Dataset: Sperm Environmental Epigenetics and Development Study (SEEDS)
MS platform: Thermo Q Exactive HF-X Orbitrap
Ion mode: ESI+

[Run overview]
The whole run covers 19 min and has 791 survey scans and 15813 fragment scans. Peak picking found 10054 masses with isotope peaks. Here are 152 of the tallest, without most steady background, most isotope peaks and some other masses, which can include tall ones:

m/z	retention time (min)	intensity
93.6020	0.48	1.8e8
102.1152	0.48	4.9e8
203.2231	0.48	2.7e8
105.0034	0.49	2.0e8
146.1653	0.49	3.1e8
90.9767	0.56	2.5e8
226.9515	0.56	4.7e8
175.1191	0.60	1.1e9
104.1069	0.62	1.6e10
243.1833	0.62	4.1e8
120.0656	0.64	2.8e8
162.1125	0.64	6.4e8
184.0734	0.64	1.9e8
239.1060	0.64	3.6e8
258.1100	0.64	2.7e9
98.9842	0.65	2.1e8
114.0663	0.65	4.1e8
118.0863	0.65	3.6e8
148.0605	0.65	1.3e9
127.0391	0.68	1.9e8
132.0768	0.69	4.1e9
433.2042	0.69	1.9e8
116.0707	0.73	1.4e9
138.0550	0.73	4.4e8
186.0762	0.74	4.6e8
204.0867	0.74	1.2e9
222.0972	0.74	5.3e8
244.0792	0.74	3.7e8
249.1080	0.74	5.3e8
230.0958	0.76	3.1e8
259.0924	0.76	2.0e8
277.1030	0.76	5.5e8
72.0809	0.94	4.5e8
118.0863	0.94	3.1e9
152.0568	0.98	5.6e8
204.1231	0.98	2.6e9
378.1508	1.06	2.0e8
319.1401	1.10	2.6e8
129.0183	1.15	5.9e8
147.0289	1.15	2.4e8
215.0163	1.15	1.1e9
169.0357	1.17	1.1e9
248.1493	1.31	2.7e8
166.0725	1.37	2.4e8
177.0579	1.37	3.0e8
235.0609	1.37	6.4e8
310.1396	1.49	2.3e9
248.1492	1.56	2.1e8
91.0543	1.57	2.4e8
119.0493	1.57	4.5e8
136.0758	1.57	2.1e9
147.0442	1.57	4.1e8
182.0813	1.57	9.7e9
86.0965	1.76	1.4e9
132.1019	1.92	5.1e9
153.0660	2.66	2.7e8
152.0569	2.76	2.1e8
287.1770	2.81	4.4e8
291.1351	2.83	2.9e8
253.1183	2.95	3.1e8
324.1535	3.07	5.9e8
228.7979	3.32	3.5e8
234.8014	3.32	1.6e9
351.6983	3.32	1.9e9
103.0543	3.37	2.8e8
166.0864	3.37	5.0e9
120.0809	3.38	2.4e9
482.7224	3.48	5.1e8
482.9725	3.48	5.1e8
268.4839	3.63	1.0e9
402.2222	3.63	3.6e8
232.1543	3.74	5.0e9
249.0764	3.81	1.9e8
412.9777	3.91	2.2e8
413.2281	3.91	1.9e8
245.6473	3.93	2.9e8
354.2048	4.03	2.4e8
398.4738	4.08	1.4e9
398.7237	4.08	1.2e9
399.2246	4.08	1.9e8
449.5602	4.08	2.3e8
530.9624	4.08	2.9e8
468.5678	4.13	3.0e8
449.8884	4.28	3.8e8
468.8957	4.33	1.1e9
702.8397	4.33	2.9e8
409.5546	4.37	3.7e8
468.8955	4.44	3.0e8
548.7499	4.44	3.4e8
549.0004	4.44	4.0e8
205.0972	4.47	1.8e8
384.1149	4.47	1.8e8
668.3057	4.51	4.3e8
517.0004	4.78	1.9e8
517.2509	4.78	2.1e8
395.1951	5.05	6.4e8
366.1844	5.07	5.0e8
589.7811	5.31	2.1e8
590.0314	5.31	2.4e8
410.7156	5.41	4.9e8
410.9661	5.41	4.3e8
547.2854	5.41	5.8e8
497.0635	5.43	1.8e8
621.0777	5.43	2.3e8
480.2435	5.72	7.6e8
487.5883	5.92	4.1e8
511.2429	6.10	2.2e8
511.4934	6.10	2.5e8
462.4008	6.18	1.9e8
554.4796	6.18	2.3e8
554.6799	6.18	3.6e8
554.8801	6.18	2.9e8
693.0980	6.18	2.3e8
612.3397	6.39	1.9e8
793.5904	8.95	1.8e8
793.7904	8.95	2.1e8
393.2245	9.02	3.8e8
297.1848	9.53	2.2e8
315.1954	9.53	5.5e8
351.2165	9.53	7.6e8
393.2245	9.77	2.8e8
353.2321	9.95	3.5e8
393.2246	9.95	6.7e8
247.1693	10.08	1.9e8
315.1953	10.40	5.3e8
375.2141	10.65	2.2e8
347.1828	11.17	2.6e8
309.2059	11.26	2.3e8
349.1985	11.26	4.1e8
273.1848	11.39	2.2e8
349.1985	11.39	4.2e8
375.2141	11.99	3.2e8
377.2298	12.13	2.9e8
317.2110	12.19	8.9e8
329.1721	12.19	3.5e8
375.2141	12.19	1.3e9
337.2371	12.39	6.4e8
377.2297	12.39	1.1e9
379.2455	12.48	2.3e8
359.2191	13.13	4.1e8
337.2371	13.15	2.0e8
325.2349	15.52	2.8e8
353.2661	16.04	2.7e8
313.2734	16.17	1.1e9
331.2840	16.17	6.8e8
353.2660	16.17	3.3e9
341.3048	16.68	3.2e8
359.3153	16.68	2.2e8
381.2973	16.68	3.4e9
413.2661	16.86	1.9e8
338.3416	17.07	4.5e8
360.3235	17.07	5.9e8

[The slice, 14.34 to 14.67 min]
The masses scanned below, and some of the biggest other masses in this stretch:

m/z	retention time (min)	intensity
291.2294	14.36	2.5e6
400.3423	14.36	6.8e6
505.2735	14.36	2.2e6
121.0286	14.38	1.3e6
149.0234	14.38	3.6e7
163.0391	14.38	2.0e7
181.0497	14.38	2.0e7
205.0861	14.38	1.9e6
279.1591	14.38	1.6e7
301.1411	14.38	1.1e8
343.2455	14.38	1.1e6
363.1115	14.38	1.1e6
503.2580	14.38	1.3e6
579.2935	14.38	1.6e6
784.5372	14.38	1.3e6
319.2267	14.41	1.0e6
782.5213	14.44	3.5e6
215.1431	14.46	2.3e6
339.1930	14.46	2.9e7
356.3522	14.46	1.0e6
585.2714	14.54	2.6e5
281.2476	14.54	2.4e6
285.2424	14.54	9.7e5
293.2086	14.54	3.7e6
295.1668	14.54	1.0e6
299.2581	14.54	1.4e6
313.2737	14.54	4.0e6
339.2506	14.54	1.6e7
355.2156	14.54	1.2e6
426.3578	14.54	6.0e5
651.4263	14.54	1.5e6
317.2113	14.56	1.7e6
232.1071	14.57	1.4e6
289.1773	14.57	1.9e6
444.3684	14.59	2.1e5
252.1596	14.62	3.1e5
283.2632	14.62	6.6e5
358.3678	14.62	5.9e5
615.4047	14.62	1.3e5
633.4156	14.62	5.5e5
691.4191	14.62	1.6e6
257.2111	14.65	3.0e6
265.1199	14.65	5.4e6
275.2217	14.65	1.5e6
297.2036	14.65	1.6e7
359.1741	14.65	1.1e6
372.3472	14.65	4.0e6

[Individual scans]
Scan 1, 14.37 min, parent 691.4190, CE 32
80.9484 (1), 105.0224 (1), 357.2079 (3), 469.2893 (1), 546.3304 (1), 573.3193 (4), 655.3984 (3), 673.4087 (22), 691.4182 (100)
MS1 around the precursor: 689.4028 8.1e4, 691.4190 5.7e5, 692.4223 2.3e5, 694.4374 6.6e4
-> Likely formula C40H60O8 ([M+Na]+, ion C40H60NaO8+). Estimated probability 0.70.
Annotated peaks:
573.3193 C34H46NaO6+ (loss of C6H14O2)
673.4087 C40H58NaO7+ (loss of H2O)
691.4182 precursor

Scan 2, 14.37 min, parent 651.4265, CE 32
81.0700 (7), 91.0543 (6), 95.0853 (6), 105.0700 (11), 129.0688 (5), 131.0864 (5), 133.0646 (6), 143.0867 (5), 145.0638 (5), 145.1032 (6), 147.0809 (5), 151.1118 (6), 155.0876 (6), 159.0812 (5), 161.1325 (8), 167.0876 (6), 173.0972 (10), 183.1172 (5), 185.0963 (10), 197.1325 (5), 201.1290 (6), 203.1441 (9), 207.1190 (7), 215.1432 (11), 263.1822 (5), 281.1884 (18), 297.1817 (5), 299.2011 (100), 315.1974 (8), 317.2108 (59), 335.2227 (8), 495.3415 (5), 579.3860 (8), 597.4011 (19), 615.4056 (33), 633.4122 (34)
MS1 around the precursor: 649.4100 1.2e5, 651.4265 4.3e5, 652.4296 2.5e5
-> Ion formula probably C40H59O7+. Estimated probability 0.50.
Annotated peaks:
81.0700 C6H9+
91.0543 C7H7+
95.0853 C7H11+
105.0700 C8H9+
131.0864 C10H11+
133.0646 C9H9O+
147.0809 C10H11O+
151.1118 C10H15O+
159.0812 C11H11O+
161.1325 C12H17+
173.0972 C12H13O+
183.1172 C14H15+
185.0963 C13H13O+
197.1325 C15H17+
203.1441 C14H19O+
215.1432 C15H19O+
299.2011 C20H27O2+
317.2108 C20H29O3+
335.2227 C20H31O4+
615.4056 C40H55O5+ (loss of 2 H2O)

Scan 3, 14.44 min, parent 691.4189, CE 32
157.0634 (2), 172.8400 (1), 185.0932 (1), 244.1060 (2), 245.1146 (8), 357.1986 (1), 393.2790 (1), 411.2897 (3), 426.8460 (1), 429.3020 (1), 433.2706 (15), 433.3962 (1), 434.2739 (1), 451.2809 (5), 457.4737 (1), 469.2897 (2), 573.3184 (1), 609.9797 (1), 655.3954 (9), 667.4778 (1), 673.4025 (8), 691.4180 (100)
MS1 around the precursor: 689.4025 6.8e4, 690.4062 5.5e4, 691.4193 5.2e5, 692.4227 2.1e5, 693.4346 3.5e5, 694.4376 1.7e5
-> Ion formula probably C40H60NaO8+. A better scan would help confirm this. Estimated probability 0.76.
Annotated peaks:
157.0634 C9H10NaO+
185.0932 C11H14NaO+
245.1146 C13H18NaO3+
393.2790 C27H37O2+
411.2897 C27H39O3+
433.2706 C27H38NaO3+
451.2809 C27H40NaO4+
573.3184 C34H46NaO6+ (loss of C6H14O2)
691.4180 precursor

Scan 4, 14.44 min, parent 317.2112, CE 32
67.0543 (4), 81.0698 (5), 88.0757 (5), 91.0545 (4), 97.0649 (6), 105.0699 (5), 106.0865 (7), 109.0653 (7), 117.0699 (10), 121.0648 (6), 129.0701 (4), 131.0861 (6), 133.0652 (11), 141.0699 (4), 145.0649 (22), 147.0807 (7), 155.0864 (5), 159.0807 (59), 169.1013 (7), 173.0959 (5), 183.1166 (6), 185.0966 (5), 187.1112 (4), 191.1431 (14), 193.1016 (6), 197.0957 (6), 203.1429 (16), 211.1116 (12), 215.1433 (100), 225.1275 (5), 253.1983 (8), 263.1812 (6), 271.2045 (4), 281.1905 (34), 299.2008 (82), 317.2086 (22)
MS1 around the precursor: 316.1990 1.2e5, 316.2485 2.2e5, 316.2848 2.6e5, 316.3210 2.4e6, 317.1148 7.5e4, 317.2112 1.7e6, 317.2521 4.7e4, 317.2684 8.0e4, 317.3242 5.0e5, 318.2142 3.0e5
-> Ion formula C20H29O3+; adduct and structure open. Estimated probability 1.00.
Annotated peaks:
67.0543 C5H7+
81.0698 C6H9+
91.0545 C7H7+
97.0649 C6H9O+
105.0699 C8H9+
109.0653 C7H9O+
117.0699 C9H9+
121.0648 C8H9O+ (loss of C12H20O2)
131.0861 C10H11+ (loss of C10H18O3)
133.0652 C9H9O+ (loss of C11H20O2)
141.0699 C11H9+ (loss of C9H20O3)
145.0649 C10H9O+ (loss of C10H20O2)
147.0807 C10H11O+ (loss of C10H18O2)
155.0864 C12H11+ (loss of C8H18O3)
159.0807 C11H11O+ (loss of C9H18O2)
169.1013 C13H13+ (loss of C7H16O3)
173.0959 C12H13O+ (loss of C8H16O2)
183.1166 C14H15+ (loss of C6H14O3)
185.0966 C13H13O+ (loss of C7H16O2)
191.1431 C13H19O+ (loss of C7H10O2)
203.1429 C14H19O+ (loss of C6H10O2)
215.1433 C15H19O+ (loss of C5H10O2)
281.1905 C20H25O+ (loss of 2 H2O)
299.2008 C20H27O2+ (loss of H2O)
317.2086 precursor

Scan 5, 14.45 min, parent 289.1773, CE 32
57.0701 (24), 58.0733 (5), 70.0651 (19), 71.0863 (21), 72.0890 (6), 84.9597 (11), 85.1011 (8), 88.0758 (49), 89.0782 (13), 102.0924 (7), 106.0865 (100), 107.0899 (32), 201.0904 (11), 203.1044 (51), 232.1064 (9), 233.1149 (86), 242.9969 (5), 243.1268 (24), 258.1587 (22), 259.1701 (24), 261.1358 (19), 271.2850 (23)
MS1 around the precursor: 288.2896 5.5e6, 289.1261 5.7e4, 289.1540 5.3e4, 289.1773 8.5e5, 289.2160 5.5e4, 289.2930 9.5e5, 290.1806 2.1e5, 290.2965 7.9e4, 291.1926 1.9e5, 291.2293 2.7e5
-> Mass differences fit C4H8 to 233.1149. Small ions: 106.0865 C4H12NO2+, 88.0758 C4H10NO+, 85.1011 C6H13+, 70.0651 C4H8N+, 57.0701 C4H9+. Possible markers: 70.0651 (proline immonium). The spectrum may be mixed.

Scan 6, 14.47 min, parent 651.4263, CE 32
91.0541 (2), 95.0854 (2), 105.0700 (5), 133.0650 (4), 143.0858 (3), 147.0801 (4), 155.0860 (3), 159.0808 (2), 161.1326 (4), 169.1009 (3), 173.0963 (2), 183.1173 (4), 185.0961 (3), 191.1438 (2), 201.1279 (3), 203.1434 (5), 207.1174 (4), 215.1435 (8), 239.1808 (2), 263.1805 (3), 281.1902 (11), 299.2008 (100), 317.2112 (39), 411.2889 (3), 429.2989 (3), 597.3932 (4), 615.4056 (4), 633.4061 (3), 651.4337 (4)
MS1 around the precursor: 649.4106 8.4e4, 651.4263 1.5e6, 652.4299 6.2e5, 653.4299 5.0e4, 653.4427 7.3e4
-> Ion formula probably C40H59O7+. Estimated probability 0.50.
Annotated peaks:
105.0700 C8H9+
203.1434 C14H19O+
215.1435 C15H19O+
281.1902 C20H25O+
299.2008 C20H27O2+
317.2112 C20H29O3+
651.4337 precursor

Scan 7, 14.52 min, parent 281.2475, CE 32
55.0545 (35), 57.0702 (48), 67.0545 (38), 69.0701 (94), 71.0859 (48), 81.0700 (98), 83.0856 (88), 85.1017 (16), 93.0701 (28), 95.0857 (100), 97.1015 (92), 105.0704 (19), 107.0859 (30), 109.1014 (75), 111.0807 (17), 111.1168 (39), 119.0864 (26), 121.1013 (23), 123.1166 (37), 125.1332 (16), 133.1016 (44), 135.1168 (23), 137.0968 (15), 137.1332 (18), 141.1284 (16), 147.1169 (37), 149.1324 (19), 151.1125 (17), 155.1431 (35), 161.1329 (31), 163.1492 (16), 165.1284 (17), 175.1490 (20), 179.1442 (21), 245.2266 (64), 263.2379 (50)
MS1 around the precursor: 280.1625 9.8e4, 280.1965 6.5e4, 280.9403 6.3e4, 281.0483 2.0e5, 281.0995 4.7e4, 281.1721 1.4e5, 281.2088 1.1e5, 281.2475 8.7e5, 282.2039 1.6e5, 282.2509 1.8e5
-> Ion formula C18H33O2+; adduct and structure open. Estimated probability 1.00.
Annotated peaks:
55.0545 C4H7+
57.0702 C4H9+
67.0545 C5H7+
69.0701 C5H9+
71.0859 C5H11+
81.0700 C6H9+
83.0856 C6H11+ (loss of C12H22O2)
85.1017 C6H13+ (loss of C12H20O2)
93.0701 C7H9+ (loss of C11H24O2)
95.0857 C7H11+ (loss of C11H22O2)
97.1015 C7H13+ (loss of C11H20O2)
105.0704 C8H9+
107.0859 C8H11+ (loss of C10H22O2)
109.1014 C8H13+ (loss of C10H20O2)
111.0807 C7H11O+ (loss of C11H22O)
111.1168 C8H15+ (loss of C10H18O2)
119.0864 C9H11+
121.1013 C9H13+ (loss of C9H20O2)
123.1166 C9H15+ (loss of C9H18O2)
125.1332 C9H17+ (loss of C9H16O2)
133.1016 C10H13+
135.1168 C10H15+ (loss of C8H18O2)
137.0968 C9H13O+ (loss of C9H20O)
137.1332 C10H17+ (loss of C8H16O2)
141.1284 C9H17O+ (loss of C9H16O)
147.1169 C11H15+
149.1324 C11H17+ (loss of C7H16O2)
151.1125 C10H15O+ (loss of C8H18O)
155.1431 C10H19O+ (loss of C8H14O)
163.1492 C12H19+ (loss of C6H14O2)
165.1284 C11H17O+ (loss of C7H16O)
179.1442 C12H19O+ (loss of C6H14O)
245.2266 C18H29+ (loss of 2 H2O)
263.2379 C18H31O+ (loss of H2O)

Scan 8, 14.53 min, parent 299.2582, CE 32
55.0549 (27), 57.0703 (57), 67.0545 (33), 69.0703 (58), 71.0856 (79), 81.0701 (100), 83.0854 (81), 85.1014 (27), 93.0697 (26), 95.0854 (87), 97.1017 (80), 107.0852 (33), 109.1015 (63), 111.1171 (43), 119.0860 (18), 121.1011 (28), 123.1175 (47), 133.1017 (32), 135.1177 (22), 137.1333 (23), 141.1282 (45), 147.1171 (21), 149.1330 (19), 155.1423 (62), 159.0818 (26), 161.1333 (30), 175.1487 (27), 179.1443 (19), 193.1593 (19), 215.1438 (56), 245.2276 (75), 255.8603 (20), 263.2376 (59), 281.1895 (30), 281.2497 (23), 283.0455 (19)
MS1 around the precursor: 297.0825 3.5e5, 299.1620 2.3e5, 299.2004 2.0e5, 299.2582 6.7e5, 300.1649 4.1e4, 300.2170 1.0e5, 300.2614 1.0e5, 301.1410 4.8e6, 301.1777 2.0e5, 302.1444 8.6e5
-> Ion formula C18H35O3+; adduct and structure open. Estimated probability 1.00.
Annotated peaks:
55.0549 C4H7+
57.0703 C4H9+
67.0545 C5H7+
69.0703 C5H9+
71.0856 C5H11+
81.0701 C6H9+
83.0854 C6H11+
85.1014 C6H13+
93.0697 C7H9+
95.0854 C7H11+
97.1017 C7H13+
107.0852 C8H11+
109.1015 C8H13+ (loss of C10H22O3)
111.1171 C8H15+ (loss of C10H20O3)
119.0860 C9H11+
121.1011 C9H13+
123.1175 C9H15+ (loss of C9H20O3)
133.1017 C10H13+
135.1177 C10H15+
137.1333 C10H17+ (loss of C8H18O3)
141.1282 C9H17O+ (loss of C9H18O2)
147.1171 C11H15+
149.1330 C11H17+
155.1423 C10H19O+ (loss of C8H16O2)
161.1333 C12H17+
245.2276 C18H29+ (loss of 3 H2O)
263.2376 C18H31O+ (loss of 2 H2O)

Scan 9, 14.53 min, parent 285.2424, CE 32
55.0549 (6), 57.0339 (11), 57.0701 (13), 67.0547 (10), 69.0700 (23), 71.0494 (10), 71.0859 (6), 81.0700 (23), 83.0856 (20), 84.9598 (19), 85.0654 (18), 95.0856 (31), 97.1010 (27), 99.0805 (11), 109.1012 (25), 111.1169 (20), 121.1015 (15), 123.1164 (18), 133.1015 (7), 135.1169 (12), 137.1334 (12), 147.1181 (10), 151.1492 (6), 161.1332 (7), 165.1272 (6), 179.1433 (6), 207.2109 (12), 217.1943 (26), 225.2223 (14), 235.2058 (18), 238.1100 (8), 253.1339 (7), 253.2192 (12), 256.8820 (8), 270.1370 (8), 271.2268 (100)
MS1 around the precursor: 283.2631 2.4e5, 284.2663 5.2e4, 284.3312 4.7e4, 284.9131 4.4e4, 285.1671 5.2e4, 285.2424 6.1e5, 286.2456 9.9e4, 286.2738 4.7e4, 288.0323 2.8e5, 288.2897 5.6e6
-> Likely formula C17H32O3 ([M+H]+, ion C17H33O3+). Estimated probability 0.90.
Annotated peaks:
55.0549 C4H7+
57.0339 C3H5O+
57.0701 C4H9+
67.0547 C5H7+
69.0700 C5H9+
71.0494 C4H7O+
71.0859 C5H11+
81.0700 C6H9+
83.0856 C6H11+
85.0654 C5H9O+
95.0856 C7H11+ (loss of C10H22O3)
97.1010 C7H13+ (loss of C10H20O3)
99.0805 C6H11O+ (loss of C11H22O2)
109.1012 C8H13+ (loss of C9H20O3)
111.1169 C8H15+ (loss of C9H18O3)
121.1015 C9H13+
123.1164 C9H15+ (loss of C8H18O3)
133.1015 C10H13+
135.1169 C10H15+
137.1334 C10H17+ (loss of C7H16O3)
151.1492 C11H19+ (loss of C6H14O3)
207.2109 C15H27+ (loss of C2H6O3)
225.2223 C15H29O+ (loss of C2H4O2)
235.2058 C16H27O+
271.2268 C16H31O3+ (loss of CH2)
Candidates for C17H32O3 [M+H]+, with the chance of each:
methyl 12-oxohexadecanoate, CCCCC(=O)CCCCCCCCCCC(=O)OC: 0.10
methyl 11-oxohexadecanoate, CCCCCC(=O)CCCCCCCCCC(=O)OC: 0.03
none of these: 0.87

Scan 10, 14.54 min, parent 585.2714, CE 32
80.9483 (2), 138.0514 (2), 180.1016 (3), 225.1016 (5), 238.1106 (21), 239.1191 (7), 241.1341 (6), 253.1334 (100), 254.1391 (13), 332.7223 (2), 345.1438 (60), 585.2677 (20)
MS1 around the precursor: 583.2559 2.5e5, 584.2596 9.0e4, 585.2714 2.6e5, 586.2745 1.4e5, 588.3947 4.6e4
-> Likely formula C33H36N4O6 ([M+H]+, ion C33H37N4O6+). Estimated probability 0.92. Class: Tetrapyrroles and derivatives.
Annotated peaks:
225.1016 C14H13N2O+
238.1106 C15H14N2O+•
239.1191 C15H15N2O+
241.1341 C15H17N2O+
253.1334 C16H17N2O+
345.1438 C18H21N2O5+
585.2677 precursor
Candidates for C33H36N4O6 [M+H]+, with the chance of each:
C=CC1=C(C)C(=Cc2[nH]c(Cc3[nH]c(C=C4NC(=O)C(C)=C4CCC(=O)O)c(CCC(=O)O)c3C)c(C)c2C=C)NC1=O: 0.14
C=CC1=C(C)C(=O)NC1=Cc1[nH]c(Cc2[nH]c(C=C3NC(=O)C(C)=C3CCC(=O)O)c(CCC(=O)O)c2C)c(C=C)c1C: 0.07
C=C=c1c(C)c(O)[nH]c1=Cc1[nH]c(Cc2[nH]c(C=c3[nH]c(O)c(C)c3=CCC(=O)O)c(CCC(=O)O)c2C)c(C)c1C=C: 0.04
none of these: 0.75

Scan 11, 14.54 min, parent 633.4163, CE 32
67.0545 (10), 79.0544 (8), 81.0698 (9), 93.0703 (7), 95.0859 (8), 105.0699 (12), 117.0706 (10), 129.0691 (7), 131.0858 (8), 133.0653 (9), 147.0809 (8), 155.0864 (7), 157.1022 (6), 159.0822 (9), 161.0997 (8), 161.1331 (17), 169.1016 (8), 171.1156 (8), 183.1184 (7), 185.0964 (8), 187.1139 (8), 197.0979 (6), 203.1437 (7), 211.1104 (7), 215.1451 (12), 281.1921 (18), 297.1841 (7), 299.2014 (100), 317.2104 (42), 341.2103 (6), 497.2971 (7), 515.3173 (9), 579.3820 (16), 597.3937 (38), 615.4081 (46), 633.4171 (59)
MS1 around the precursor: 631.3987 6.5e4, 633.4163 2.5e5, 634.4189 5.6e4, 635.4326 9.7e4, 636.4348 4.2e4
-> Ion formula probably C40H57O6+. Estimated probability 0.88.
Annotated peaks:
67.0545 C5H7+
79.0544 C6H7+
81.0698 C6H9+
93.0703 C7H9+
95.0859 C7H11+
105.0699 C8H9+
117.0706 C9H9+
129.0691 C10H9+
131.0858 C10H11+
133.0653 C9H9O+
147.0809 C10H11O+
155.0864 C12H11+
157.1022 C12H13+
161.1331 C12H17+
169.1016 C13H13+
185.0964 C13H13O+
203.1437 C14H19O+
299.2014 C20H27O2+
317.2104 C20H29O3+
341.2103 C22H29O3+
515.3173 C34H43O4+ (loss of C6H14O2)
579.3820 C40H51O3+ (loss of 3 H2O)
597.3937 C40H53O4+ (loss of 2 H2O)
633.4171 precursor

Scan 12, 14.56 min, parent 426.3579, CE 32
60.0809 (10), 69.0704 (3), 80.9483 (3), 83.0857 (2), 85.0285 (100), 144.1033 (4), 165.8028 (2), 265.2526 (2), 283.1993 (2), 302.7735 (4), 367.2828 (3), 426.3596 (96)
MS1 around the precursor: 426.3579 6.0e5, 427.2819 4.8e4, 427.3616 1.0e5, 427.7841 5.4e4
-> Fragments are those of a acylcarnitine. Mass fits CAR 18:1, C25H47NO4, as [M+H]+.
Annotated peaks:
60.0809 C3H10N+
85.0285 C4H5O2+
426.3596 precursor

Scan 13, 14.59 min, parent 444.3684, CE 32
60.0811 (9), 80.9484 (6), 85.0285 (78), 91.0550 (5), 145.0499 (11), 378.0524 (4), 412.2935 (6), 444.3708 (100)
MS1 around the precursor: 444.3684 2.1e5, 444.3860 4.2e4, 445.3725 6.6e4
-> Lipid: CAR 18:0;O (C25H49NO5, [M+H]+).
Annotated peaks:
60.0811 C3H10N+
85.0285 C4H5O2+
91.0550 C7H7+
145.0499 C6H9O4+
444.3708 precursor

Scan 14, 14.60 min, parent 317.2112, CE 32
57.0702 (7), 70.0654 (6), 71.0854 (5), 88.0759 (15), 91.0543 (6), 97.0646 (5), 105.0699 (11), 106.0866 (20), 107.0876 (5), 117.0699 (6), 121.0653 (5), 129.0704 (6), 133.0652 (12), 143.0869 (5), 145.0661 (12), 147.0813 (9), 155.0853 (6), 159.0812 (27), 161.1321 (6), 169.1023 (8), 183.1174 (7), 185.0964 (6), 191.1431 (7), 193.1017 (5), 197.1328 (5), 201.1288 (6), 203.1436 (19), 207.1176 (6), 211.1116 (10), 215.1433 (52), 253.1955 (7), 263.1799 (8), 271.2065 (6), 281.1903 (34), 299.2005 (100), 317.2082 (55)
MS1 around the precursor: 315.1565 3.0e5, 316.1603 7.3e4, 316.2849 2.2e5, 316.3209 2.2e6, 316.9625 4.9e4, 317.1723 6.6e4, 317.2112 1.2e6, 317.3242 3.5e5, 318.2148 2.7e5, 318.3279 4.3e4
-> Ion formula C20H29O3+; adduct and structure open. Estimated probability 1.00.
Annotated peaks:
57.0702 C4H9+
71.0854 C5H11+
91.0543 C7H7+
97.0646 C6H9O+
105.0699 C8H9+
117.0699 C9H9+
121.0653 C8H9O+ (loss of C12H20O2)
129.0704 C10H9+ (loss of C10H20O3)
133.0652 C9H9O+ (loss of C11H20O2)
147.0813 C10H11O+ (loss of C10H18O2)
155.0853 C12H11+ (loss of C8H18O3)
159.0812 C11H11O+ (loss of C9H18O2)
161.1321 C12H17+ (loss of C8H12O3)
169.1023 C13H13+ (loss of C7H16O3)
183.1174 C14H15+ (loss of C6H14O3)
185.0964 C13H13O+ (loss of C7H16O2)
191.1431 C13H19O+ (loss of C7H10O2)
197.1328 C15H17+ (loss of C5H12O3)
203.1436 C14H19O+ (loss of C6H10O2)
215.1433 C15H19O+ (loss of C5H10O2)
253.1955 C19H25+ (loss of CH2O2 + H2O)
263.1799 C20H23+ (loss of 3 H2O)
271.2065 C19H27O+ (loss of CH2O2)
281.1903 C20H25O+ (loss of 2 H2O)
299.2005 C20H27O2+ (loss of H2O)
317.2082 precursor

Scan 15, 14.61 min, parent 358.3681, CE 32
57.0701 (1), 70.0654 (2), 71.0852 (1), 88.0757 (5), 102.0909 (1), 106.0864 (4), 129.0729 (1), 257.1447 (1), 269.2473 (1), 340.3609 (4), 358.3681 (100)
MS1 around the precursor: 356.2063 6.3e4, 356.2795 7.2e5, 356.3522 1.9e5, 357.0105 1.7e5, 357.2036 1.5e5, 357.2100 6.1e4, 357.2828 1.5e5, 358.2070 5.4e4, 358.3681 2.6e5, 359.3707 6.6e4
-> Ion formula C22H48NO2+; adduct and structure open. Estimated probability 1.00.
Annotated peaks:
57.0701 C4H9+
71.0852 C5H11+
358.3681 precursor

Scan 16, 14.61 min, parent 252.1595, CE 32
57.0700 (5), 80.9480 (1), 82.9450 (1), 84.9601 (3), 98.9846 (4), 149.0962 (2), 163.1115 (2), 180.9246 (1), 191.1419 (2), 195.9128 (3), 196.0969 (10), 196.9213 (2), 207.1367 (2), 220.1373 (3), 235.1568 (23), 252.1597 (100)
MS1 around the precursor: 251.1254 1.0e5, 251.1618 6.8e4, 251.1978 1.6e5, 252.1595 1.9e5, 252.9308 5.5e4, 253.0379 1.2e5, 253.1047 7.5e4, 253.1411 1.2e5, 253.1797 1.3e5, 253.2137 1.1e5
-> [M+H]+ of C14H21NO3; best candidate, uncertain: 2,6-Di-tert-butyl-4-nitrophenol, CC(C)(C)c1cc([N+](=O)[O-])cc(C(C)(C)C)c1O. Estimated probability 0.66.
Annotated peaks:
57.0700 C4H9+ (loss of C10H13NO3)
149.0962 C10H13O+ (loss of C4H9NO2)
163.1115 C11H15O+ (loss of C3H7NO2)
196.0969 C10H14NO3+ (loss of C4H8)
235.1568 C14H21NO2+•
252.1597 precursor
Candidates for C14H21NO3 [M+H]+, with the chance of each:
2,6-Di-tert-butyl-4-nitrophenol, CC(C)(C)c1cc([N+](=O)[O-])cc(C(C)(C)C)c1O: 0.66
2,6-di(butan-2-yl)-4-nitrophenol, CCC(C)c1cc([N+](=O)[O-])cc(C(C)CC)c1O: 0.04
none of these: 0.30

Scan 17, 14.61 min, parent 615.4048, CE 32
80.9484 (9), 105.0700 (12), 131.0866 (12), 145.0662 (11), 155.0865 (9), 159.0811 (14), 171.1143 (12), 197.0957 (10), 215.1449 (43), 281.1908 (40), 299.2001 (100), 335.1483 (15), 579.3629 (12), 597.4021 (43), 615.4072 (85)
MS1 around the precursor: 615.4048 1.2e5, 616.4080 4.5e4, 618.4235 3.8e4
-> Ion formula probably C40H55O5+. Another ion of the same compound would help confirm this. Estimated probability 0.84.
Annotated peaks:
105.0700 C8H9+
131.0866 C10H11+
155.0865 C12H11+
159.0811 C11H11O+
197.0957 C14H13O+
281.1908 C20H25O+
299.2001 C20H27O2+
615.4072 precursor

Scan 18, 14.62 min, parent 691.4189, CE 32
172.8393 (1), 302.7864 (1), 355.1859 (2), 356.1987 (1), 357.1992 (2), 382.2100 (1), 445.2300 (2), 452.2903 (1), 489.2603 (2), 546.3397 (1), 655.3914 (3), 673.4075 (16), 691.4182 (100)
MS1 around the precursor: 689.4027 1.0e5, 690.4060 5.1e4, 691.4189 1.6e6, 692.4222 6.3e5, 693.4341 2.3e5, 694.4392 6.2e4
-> Ion formula probably C40H60NaO8+. A better scan would help confirm this. Estimated probability 0.72.
Annotated peaks:
489.2603 C29H38NaO5+
673.4075 C40H58NaO7+ (loss of H2O)
691.4182 precursor

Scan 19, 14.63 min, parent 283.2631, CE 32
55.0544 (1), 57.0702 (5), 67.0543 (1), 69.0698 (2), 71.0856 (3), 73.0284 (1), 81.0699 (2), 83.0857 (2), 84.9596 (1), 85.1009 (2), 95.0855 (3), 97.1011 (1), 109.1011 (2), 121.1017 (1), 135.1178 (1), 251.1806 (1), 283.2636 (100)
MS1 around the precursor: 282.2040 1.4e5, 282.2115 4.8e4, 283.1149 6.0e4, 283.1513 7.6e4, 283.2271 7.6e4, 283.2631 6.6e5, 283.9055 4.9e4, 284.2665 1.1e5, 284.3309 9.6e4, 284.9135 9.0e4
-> Ion formula C18H35O2+; adduct and structure open. Possibly formed in the source. Estimated probability 1.00.
Annotated peaks:
55.0544 C4H7+
57.0702 C4H9+
67.0543 C5H7+
69.0698 C5H9+
71.0856 C5H11+
73.0284 C3H5O2+
81.0699 C6H9+
83.0857 C6H11+
85.1009 C6H13+ (loss of C12H22O2)
95.0855 C7H11+ (loss of C11H24O2)
97.1011 C7H13+ (loss of C11H22O2)
109.1011 C8H13+ (loss of C10H22O2)
121.1017 C9H13+
135.1178 C10H15+
283.2636 precursor

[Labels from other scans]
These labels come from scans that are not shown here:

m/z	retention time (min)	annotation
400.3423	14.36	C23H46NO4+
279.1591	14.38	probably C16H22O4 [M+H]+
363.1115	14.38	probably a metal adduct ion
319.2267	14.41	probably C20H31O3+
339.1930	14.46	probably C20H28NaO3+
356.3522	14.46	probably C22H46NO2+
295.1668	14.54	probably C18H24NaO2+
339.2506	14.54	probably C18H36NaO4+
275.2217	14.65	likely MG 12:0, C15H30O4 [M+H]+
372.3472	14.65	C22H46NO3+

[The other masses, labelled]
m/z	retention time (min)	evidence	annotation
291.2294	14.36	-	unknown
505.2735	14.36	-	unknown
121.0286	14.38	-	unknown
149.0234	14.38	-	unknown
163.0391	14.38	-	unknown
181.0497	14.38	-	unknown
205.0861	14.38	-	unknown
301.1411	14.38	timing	probably [M+Na]+ of the molecule that gives 279.1591 (C16H22O4)
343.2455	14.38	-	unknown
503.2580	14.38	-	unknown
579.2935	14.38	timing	probably [2M+Na]+ of the molecule that gives 279.1591 (C16H22O4)
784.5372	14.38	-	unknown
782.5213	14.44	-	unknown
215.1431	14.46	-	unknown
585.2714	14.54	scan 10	probably C33H36N4O6 [M+H]+
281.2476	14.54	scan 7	C18H33O2+
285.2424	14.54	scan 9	probably C17H32O3 [M+H]+
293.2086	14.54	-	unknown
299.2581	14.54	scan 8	C18H35O3+
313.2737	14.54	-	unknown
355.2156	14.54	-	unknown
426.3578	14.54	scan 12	CAR 18:1, C25H47NO4 [M+H]+
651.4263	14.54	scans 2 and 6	tentatively C40H59O7+
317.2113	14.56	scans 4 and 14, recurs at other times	C20H29O3+ (perhaps background, or a peak's tail)
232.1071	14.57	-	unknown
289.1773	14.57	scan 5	unknown
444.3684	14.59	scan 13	CAR 18:0;O, C25H49NO5 [M+H]+
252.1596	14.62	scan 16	tentatively 2,6-Di-tert-butyl-4-nitrophenol, C14H21NO3 [M+H]+, usually a lab contaminant
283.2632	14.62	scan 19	C18H35O2+
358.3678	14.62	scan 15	C22H48NO2+
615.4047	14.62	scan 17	tentatively C40H55O5+
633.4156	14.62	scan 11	tentatively C40H57O6+
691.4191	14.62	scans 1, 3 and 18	probably C40H60O8 [M+Na]+
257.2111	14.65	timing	probably [M+H-H2O]+ of the molecule that gives 275.2217 (likely MG 12:0)
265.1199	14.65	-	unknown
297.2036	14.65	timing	probably [M+Na]+ of the molecule that gives 275.2217 (likely MG 12:0)
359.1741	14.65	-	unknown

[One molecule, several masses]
- At 14.38 min, 3 masses probably come from one molecule, C16H22O4: 279.1591 [M+H]+, 301.1411 [M+Na]+ and 579.2935 [2M+Na]+.
- At 14.65 min, 3 masses probably come from one molecule, likely MG 12:0 (C15H30O4): 275.2217 [M+H]+, 297.2036 [M+Na]+ and 257.2111 [M+H-H2O]+.